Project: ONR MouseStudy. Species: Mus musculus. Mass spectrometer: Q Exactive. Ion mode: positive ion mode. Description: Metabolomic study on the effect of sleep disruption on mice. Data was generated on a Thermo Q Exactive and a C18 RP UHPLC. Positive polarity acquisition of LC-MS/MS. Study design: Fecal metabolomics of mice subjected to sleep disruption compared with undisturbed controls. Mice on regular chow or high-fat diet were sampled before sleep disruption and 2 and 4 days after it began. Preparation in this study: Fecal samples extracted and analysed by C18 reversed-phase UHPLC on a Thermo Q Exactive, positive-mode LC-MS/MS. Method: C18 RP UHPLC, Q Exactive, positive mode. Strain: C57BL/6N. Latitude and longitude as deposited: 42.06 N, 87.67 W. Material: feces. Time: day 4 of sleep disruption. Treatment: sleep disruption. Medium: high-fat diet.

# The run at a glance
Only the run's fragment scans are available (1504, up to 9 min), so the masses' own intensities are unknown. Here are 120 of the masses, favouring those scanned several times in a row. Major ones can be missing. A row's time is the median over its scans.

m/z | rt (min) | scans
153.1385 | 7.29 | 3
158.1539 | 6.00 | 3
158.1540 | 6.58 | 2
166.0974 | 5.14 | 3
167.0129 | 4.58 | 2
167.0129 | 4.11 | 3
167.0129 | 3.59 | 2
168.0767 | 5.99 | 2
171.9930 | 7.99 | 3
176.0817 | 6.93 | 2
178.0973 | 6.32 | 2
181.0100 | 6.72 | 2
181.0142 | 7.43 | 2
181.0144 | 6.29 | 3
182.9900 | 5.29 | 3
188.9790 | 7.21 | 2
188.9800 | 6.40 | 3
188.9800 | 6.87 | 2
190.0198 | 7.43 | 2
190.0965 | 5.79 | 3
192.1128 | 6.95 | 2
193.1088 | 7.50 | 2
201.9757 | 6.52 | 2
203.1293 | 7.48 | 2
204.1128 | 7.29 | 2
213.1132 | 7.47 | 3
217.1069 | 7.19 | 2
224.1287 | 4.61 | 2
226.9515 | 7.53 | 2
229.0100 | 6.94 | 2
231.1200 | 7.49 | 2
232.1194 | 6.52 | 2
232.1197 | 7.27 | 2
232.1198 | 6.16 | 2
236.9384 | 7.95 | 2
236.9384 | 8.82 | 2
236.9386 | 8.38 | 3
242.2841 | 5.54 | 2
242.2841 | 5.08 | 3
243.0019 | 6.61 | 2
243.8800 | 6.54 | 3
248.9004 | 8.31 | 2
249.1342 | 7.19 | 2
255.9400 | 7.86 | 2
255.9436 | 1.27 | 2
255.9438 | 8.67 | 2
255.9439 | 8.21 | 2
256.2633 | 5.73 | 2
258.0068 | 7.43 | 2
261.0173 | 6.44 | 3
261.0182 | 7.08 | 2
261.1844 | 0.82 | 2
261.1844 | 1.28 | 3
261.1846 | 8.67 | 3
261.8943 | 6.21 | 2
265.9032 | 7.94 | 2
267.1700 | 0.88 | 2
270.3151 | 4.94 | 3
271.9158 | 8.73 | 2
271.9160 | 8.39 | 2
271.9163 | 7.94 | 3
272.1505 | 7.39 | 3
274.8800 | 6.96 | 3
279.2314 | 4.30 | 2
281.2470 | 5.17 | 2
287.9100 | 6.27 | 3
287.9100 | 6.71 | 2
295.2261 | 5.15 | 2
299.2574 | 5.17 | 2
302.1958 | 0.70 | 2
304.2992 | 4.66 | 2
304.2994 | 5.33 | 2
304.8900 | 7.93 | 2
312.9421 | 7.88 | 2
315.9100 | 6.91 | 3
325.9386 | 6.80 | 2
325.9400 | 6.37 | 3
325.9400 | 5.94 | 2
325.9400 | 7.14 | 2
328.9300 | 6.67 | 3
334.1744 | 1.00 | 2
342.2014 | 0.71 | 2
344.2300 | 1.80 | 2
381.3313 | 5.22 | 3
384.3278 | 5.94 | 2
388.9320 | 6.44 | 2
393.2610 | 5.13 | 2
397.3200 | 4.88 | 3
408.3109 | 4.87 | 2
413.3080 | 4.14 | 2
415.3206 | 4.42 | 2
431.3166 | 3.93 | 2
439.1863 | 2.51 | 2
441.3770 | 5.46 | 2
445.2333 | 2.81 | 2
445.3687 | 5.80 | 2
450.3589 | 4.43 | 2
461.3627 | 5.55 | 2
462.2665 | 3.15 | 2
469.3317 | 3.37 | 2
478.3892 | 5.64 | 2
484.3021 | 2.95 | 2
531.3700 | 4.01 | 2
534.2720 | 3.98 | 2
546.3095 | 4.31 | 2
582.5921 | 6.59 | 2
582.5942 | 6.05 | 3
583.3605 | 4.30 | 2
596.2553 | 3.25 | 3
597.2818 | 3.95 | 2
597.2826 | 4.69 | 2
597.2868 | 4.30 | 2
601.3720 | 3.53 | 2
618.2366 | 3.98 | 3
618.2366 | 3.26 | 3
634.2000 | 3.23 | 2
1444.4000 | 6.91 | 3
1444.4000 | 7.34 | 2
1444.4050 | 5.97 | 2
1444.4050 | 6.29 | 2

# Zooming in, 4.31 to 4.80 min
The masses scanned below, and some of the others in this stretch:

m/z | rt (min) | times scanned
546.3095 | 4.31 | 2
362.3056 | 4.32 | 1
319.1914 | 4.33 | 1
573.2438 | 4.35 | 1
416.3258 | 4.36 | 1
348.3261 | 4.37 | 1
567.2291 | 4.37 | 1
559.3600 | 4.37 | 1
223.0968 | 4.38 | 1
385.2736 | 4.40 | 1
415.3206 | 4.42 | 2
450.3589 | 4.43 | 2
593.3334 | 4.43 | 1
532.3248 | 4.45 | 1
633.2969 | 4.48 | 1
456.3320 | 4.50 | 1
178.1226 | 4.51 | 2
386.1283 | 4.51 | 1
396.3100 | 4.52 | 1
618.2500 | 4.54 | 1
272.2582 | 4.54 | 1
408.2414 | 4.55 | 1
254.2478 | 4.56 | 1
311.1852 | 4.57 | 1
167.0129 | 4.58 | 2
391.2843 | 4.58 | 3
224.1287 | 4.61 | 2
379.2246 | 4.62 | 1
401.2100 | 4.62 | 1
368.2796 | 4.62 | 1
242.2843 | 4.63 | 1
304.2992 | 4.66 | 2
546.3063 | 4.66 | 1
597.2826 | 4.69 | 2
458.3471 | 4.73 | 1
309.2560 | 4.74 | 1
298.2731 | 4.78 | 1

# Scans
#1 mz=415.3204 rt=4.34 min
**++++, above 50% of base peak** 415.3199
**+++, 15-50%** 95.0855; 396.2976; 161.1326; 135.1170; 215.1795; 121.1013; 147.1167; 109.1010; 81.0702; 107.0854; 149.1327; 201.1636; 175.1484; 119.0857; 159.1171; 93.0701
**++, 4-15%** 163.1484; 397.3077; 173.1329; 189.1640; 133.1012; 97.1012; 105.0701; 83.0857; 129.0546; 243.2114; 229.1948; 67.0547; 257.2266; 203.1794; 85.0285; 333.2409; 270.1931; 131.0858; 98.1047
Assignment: Composition C27H43O3+; not identified further. Estimated probability 1.00.
Peaks: 415.3199 C27H43O3+ precursor; 333.2409 C21H33O3+ loss of C6H10; 257.2266 C19H29+; 243.2114 C18H27+; 229.1948 C17H25+; 215.1795 C16H23+; 203.1794 C15H23+; 201.1636 C15H21+; 189.1640 C14H21+; 175.1484 C13H19+; 173.1329 C13H17+; 163.1484 C12H19+; 161.1326 C12H17+; 159.1171 C12H15+; 149.1327 C11H17+; 147.1167 C11H15+; 135.1170 C10H15+; 133.1012 C10H13+; 131.0858 C10H11+; 129.0546 C6H9O3+; 121.1013 C9H13+; 119.0857 C9H11+; 109.1010 C8H13+; 107.0854 C8H11+; 105.0701 C8H9+; 97.1012 C7H13+; 95.0855 C7H11+; 93.0701 C7H9+; 85.0285 C4H5O2+; 83.0857 C6H11+; 81.0702 C6H9+; 67.0547 C5H7+

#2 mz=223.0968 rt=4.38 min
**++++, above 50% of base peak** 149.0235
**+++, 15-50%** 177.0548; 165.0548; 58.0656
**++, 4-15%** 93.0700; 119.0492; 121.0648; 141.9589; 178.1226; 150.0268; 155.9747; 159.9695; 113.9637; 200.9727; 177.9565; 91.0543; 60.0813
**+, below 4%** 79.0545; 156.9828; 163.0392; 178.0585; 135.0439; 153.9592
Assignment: Likely Diethyl phthalate, CCOC(=O)c1ccccc1C(=O)OCC (C12H14O4, [M+H]+). Estimated probability 0.88.
Peaks: 177.0548 C10H9O3+ loss of C2H6O; 165.0548 C9H9O3+ loss of C3H6O; 149.0235 C8H5O3+ loss of C4H10O; 121.0648 C8H9O+; 119.0492 C8H7O+; 93.0700 C7H9+; 91.0543 C7H7+
Candidates for C12H14O4 [M+H]+, with the chance of each: Diethyl phthalate, CCOC(=O)c1ccccc1C(=O)OCC (0.88); not listed (0.12)

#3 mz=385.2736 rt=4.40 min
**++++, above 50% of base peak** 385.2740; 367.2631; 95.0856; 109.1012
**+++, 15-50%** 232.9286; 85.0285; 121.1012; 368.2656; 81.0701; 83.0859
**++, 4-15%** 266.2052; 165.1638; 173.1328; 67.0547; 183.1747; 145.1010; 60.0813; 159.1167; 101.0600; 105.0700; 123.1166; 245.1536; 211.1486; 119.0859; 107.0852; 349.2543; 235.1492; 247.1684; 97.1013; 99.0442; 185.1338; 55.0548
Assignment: Best ion formula, uncertain: C25H37O3+. Estimated probability 0.80.
Peaks: 385.2740 C25H37O3+ precursor; 367.2631 C25H35O2+ loss of H2O; 349.2543 C25H33O+ loss of 2 H2O; 247.1684 C16H23O2+; 245.1536 C16H21O2+; 211.1486 C16H19+; 185.1338 C14H17+; 183.1747 C12H23O+; 173.1328 C13H17+; 165.1638 C12H21+; 159.1167 C12H15+; 145.1010 C11H13+; 123.1166 C9H15+; 121.1012 C9H13+; 119.0859 C9H11+; 109.1012 C8H13+; 107.0852 C8H11+; 105.0700 C8H9+; 101.0600 C5H9O2+; 99.0442 C5H7O2+; 97.1013 C7H13+; 95.0856 C7H11+; 85.0285 C4H5O2+; 83.0859 C6H11+; 81.0701 C6H9+; 67.0547 C5H7+; 55.0548 C4H7+

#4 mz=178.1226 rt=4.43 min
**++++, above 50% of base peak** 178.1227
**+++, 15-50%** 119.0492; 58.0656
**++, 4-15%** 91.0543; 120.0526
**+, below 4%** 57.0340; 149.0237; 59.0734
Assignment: Composition C11H16NO+; not identified further. Estimated probability 1.00. Class: Benzene and substituted derivatives.
Peaks: 178.1227 C11H16NO+ precursor; 119.0492 C8H7O+ loss of C3H9N; 91.0543 C7H7+ loss of C4H9NO; 58.0656 C3H8N+; 57.0340 C3H5O+
Candidates for C11H16NO [M]+, with the chance of each: (3-formylphenyl)methyl-trimethylazanium, C[N+](C)(C)Cc1cccc(C=O)c1 (0.34); (2-formylphenyl)methyl-trimethylazanium, C[N+](C)(C)Cc1ccccc1C=O (0.27); trimethyl(phenacyl)azanium, C[N+](C)(C)CC(=O)c1ccccc1 (0.16); (4-formylphenyl)methyl-trimethylazanium, C[N+](C)(C)Cc1ccc(C=O)cc1 (0.04); not listed (0.19)

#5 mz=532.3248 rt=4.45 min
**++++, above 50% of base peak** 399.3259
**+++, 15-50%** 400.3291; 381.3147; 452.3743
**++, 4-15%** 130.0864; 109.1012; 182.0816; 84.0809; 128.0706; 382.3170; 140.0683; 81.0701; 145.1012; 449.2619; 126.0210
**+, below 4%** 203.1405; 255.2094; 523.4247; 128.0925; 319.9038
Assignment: Small ions: 109.1012 C8H13+, 84.0809 C5H10N+.

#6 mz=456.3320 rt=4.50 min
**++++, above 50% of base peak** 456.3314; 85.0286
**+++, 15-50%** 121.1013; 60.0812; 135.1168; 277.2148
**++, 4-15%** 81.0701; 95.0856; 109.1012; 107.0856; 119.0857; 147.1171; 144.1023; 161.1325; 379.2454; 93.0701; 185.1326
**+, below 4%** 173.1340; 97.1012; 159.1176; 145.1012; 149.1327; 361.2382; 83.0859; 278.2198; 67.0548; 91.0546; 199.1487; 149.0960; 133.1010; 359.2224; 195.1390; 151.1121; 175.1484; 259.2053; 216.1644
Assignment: CAR 18:2;O2, C25H45NO6, [M+H]+; acylcarnitine by its class-specific fragments. Only the carbons, unsaturation and extra oxygens of the chain are known.
Peaks: 456.3314 C25H46NO6+ precursor; 277.2148 C18H29O2+; 185.1326 C14H17+; 161.1325 C12H17+; 159.1176 C12H15+; 147.1171 C11H15+; 144.1023 C7H14NO2+; 135.1168 C10H15+; 121.1013 C9H13+; 119.0857 C9H11+; 109.1012 C8H13+; 107.0856 C8H11+; 97.1012 C7H13+; 95.0856 C7H11+; 93.0701 C7H9+; 85.0286 C4H5O2+; 81.0701 C6H9+; 60.0812 C3H10N+

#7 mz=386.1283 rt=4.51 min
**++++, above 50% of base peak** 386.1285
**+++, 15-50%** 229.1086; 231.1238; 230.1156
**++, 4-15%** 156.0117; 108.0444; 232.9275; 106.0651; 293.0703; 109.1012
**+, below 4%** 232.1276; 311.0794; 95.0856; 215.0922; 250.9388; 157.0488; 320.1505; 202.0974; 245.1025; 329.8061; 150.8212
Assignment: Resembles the [M+H]+ spectrum of Sulfapyrazole (Cc1cc(NS(=O)(=O)c2ccc(N)cc2)n(-c2ccccc2)n1, m/z 329.1067); the precursor differs by +C2H3NO. That gives C18H19N5O3S ([M+H]+). The formula is firmer than the structure.
Peaks: 386.1285 C18H20N5O3S+ precursor; 293.0703 C12H13N4O3S+ loss of C6H7N; 231.1238 C12H15N4O+; 230.1156 C12H14N4O+•; 229.1086 C12H13N4O+; 215.0922 C11H11N4O+; 202.0974 C11H12N3O+; 156.0117 C6H6NO2S+; 108.0444 C6H6NO+; 106.0651 C7H8N+

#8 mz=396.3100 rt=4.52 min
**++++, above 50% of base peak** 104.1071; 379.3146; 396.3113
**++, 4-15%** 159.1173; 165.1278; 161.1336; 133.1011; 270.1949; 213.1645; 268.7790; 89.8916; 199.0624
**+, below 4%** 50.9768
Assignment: Small ions: 161.1336 C12H17+, 159.1173 C12H15+, 133.1011 C10H13+, 104.1071 C5H14NO+.

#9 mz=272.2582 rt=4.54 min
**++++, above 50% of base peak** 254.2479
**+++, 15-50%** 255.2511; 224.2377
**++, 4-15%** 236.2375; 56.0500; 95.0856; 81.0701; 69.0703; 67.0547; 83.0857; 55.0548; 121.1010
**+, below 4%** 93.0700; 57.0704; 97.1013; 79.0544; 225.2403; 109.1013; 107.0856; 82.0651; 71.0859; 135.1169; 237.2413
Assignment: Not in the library, but it fragments like SPB 17:1;O2 offset by -14.0157 = -CH2. So [M+H]+ of C16H33NO2. Reads as one CH2 fewer (demethylated form or lower homolog). The link is tentative.
Peaks: 254.2479 C16H32NO+ loss of H2O; 236.2375 C16H30N+ loss of 2 H2O; 224.2377 C15H30N+ loss of CH4O2; 135.1169 C10H15+; 121.1010 C9H13+; 109.1013 C8H13+; 107.0856 C8H11+; 97.1013 C7H13+; 95.0856 C7H11+; 93.0700 C7H9+; 83.0857 C6H11+; 82.0651 C5H8N+; 81.0701 C6H9+; 79.0544 C6H7+; 71.0859 C5H11+; 69.0703 C5H9+; 67.0547 C5H7+; 57.0704 C4H9+; 56.0500 C3H6N+; 55.0548 C4H7+

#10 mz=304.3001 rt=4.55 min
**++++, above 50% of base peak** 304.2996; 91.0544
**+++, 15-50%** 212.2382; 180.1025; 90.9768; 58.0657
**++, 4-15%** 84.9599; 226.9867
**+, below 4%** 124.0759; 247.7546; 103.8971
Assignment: Benzododecinium, CCCCCCCCCCCC[N+](C)(C)Cc1ccccc1 or a close isomer (C21H38N, [M]+). Estimated probability 0.96. Class: Benzene and substituted derivatives.
Peaks: 304.2996 C21H38N+ precursor; 212.2382 C14H30N+ loss of C7H8; 91.0544 C7H7+; 58.0657 C3H8N+

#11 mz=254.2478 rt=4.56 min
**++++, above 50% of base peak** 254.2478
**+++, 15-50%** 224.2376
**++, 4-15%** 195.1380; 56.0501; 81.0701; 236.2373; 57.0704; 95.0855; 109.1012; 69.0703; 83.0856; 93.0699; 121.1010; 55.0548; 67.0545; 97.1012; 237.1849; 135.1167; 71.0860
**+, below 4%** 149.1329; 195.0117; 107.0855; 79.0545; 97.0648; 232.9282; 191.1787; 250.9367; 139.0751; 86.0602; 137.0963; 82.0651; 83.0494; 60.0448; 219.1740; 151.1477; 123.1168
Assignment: Comes out with scan 9, and the two masses fit one molecule, C16H33NO2, as [M+H]+ there and [M+H-H2O]+ here. So this ion is probably C16H32NO+.
Peaks: 254.2478 C16H32NO+ precursor; 236.2373 C16H30N+ loss of H2O; 224.2376 C15H30N+ loss of CH2O; 191.1787 C14H23+; 151.1477 C11H19+; 137.0963 C9H13O+; 135.1167 C10H15+; 123.1168 C9H15+; 121.1010 C9H13+; 109.1012 C8H13+; 107.0855 C8H11+; 97.1012 C7H13+; 97.0648 C6H9O+; 95.0855 C7H11+; 93.0699 C7H9+; 86.0602 C4H8NO+; 83.0856 C6H11+; 83.0494 C5H7O+; 82.0651 C5H8N+; 81.0701 C6H9+; 79.0545 C6H7+; 71.0860 C5H11+; 69.0703 C5H9+; 67.0545 C5H7+; 60.0448 C2H6NO+; 57.0704 C4H9+; 56.0501 C3H6N+; 55.0548 C4H7+

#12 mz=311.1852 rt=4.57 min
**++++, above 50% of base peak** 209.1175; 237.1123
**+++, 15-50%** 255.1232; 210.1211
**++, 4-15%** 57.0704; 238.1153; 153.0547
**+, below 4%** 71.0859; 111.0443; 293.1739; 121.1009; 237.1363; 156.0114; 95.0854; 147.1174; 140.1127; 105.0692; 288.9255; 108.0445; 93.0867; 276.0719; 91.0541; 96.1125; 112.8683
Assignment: Best ion formula, uncertain: C17H27O5+. Estimated probability 0.83.
Peaks: 255.1232 C13H19O5+ loss of C4H8; 237.1123 C13H17O4+ loss of C4H10O; 209.1175 C12H17O3+; 153.0547 C8H9O3+; 57.0704 C4H9+

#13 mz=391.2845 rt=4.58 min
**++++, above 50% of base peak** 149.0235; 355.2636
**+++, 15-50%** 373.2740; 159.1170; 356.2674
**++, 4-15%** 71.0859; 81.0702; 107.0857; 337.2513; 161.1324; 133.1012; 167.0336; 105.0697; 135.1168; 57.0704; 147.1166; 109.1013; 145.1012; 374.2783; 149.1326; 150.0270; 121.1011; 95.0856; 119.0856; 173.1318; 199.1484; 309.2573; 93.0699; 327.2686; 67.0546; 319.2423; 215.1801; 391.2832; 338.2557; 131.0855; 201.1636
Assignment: Composition C24H39O4+; not identified further. Estimated probability 1.00. Class: Steroids and steroid derivatives.
Peaks: 391.2832 C24H39O4+ precursor; 373.2740 C24H37O3+ loss of H2O; 355.2636 C24H35O2+ loss of 2 H2O; 337.2513 C24H33O+ loss of 3 H2O; 327.2686 C23H35O+ loss of CH2O2 + H2O; 319.2423 C24H31+; 309.2573 C23H33+; 215.1801 C16H23+; 201.1636 C15H21+; 199.1484 C15H19+; 173.1318 C13H17+; 167.0336 C8H7O4+; 161.1324 C12H17+; 159.1170 C12H15+; 149.1326 C11H17+; 149.0235 C8H5O3+; 147.1166 C11H15+; 145.1012 C11H13+; 135.1168 C10H15+; 133.1012 C10H13+; 131.0855 C10H11+; 121.1011 C9H13+; 119.0856 C9H11+; 109.1013 C8H13+; 107.0857 C8H11+; 105.0697 C8H9+; 95.0856 C7H11+; 93.0699 C7H9+; 81.0702 C6H9+; 71.0859 C5H11+; 67.0546 C5H7+; 57.0704 C4H9+

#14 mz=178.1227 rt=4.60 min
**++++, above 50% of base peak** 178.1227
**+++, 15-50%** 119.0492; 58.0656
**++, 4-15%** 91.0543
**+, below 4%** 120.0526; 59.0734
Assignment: Composition C11H16NO+; not identified further. Estimated probability 1.00. Class: Benzene and substituted derivatives.
Peaks: 178.1227 C11H16NO+ precursor; 119.0492 C8H7O+ loss of C3H9N; 91.0543 C7H7+ loss of C4H9NO; 58.0656 C3H8N+
Candidates for C11H16NO [M]+, with the chance of each: (3-formylphenyl)methyl-trimethylazanium, C[N+](C)(C)Cc1cccc(C=O)c1 (0.34); (2-formylphenyl)methyl-trimethylazanium, C[N+](C)(C)Cc1ccccc1C=O (0.27); trimethyl(phenacyl)azanium, C[N+](C)(C)CC(=O)c1ccccc1 (0.16); (4-formylphenyl)methyl-trimethylazanium, C[N+](C)(C)Cc1ccc(C=O)cc1 (0.04); not listed (0.19)

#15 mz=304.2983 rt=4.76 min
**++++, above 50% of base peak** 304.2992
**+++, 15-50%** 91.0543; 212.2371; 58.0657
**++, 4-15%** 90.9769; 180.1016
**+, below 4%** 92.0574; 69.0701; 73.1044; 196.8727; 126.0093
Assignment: [M]+ of C21H38N; probably Benzododecinium, CCCCCCCCCCCC[N+](C)(C)Cc1ccccc1 or a near isomer. Estimated probability 0.79. Class: Benzene and substituted derivatives.
Peaks: 304.2992 C21H38N+ precursor; 212.2371 C14H30N+ loss of C7H8; 91.0543 C7H7+; 69.0701 C5H9+; 58.0657 C3H8N+

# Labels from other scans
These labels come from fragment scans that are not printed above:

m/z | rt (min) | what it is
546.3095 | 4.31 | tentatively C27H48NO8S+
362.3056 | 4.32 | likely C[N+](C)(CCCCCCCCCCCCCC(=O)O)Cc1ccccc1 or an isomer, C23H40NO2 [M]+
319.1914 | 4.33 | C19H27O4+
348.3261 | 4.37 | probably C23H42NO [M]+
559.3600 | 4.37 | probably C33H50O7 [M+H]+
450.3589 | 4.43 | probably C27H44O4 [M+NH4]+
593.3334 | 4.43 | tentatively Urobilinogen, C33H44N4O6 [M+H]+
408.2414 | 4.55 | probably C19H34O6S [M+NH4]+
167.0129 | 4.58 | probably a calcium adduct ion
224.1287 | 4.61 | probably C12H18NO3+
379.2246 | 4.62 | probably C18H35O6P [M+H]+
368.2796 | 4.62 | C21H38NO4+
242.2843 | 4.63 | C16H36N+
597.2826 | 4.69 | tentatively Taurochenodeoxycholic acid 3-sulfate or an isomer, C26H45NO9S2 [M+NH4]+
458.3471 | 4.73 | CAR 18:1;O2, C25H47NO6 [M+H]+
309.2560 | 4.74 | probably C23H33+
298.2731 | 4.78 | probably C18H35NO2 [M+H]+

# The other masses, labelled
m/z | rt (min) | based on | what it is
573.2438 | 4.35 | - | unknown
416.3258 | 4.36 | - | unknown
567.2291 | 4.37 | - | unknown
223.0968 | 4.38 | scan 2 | likely Diethyl phthalate, C12H14O4 [M+H]+, usually a lab contaminant
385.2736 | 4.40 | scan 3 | tentatively C25H37O3+
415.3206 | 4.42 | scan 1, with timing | probably [M+H-H2O]+ of the molecule that gives 450.3589 (C27H44O4)
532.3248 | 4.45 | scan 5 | unknown
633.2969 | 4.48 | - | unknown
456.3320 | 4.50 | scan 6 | CAR 18:2;O2, C25H45NO6 [M+H]+
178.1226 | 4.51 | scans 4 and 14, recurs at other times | C11H16NO+ (perhaps background, or a peak's tail)
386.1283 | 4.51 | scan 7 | probably C18H19N5O3S [M+H]+
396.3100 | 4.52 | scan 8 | unknown
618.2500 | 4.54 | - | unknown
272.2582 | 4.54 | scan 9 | probably C16H33NO2 [M+H]+
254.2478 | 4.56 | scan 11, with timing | probably [M+H-H2O]+ of the molecule that gives 272.2582 (C16H33NO2)
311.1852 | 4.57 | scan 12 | tentatively C17H27O5+
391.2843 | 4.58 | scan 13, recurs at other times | C24H39O4+ (perhaps background, or a peak's tail)
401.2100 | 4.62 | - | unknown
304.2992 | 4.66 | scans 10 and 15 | Benzododecinium or an isomer, C21H38N [M]+, usually a lab contaminant
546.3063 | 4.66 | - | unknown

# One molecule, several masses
- At 4.43 min, 2 masses probably come from one molecule, C27H44O4: 450.3589 [M+NH4]+ and 415.3206 [M+H-H2O]+.
- At 4.54 min, 2 masses probably come from one molecule, C16H33NO2: 272.2582 [M+H]+ and 254.2478 [M+H-H2O]+.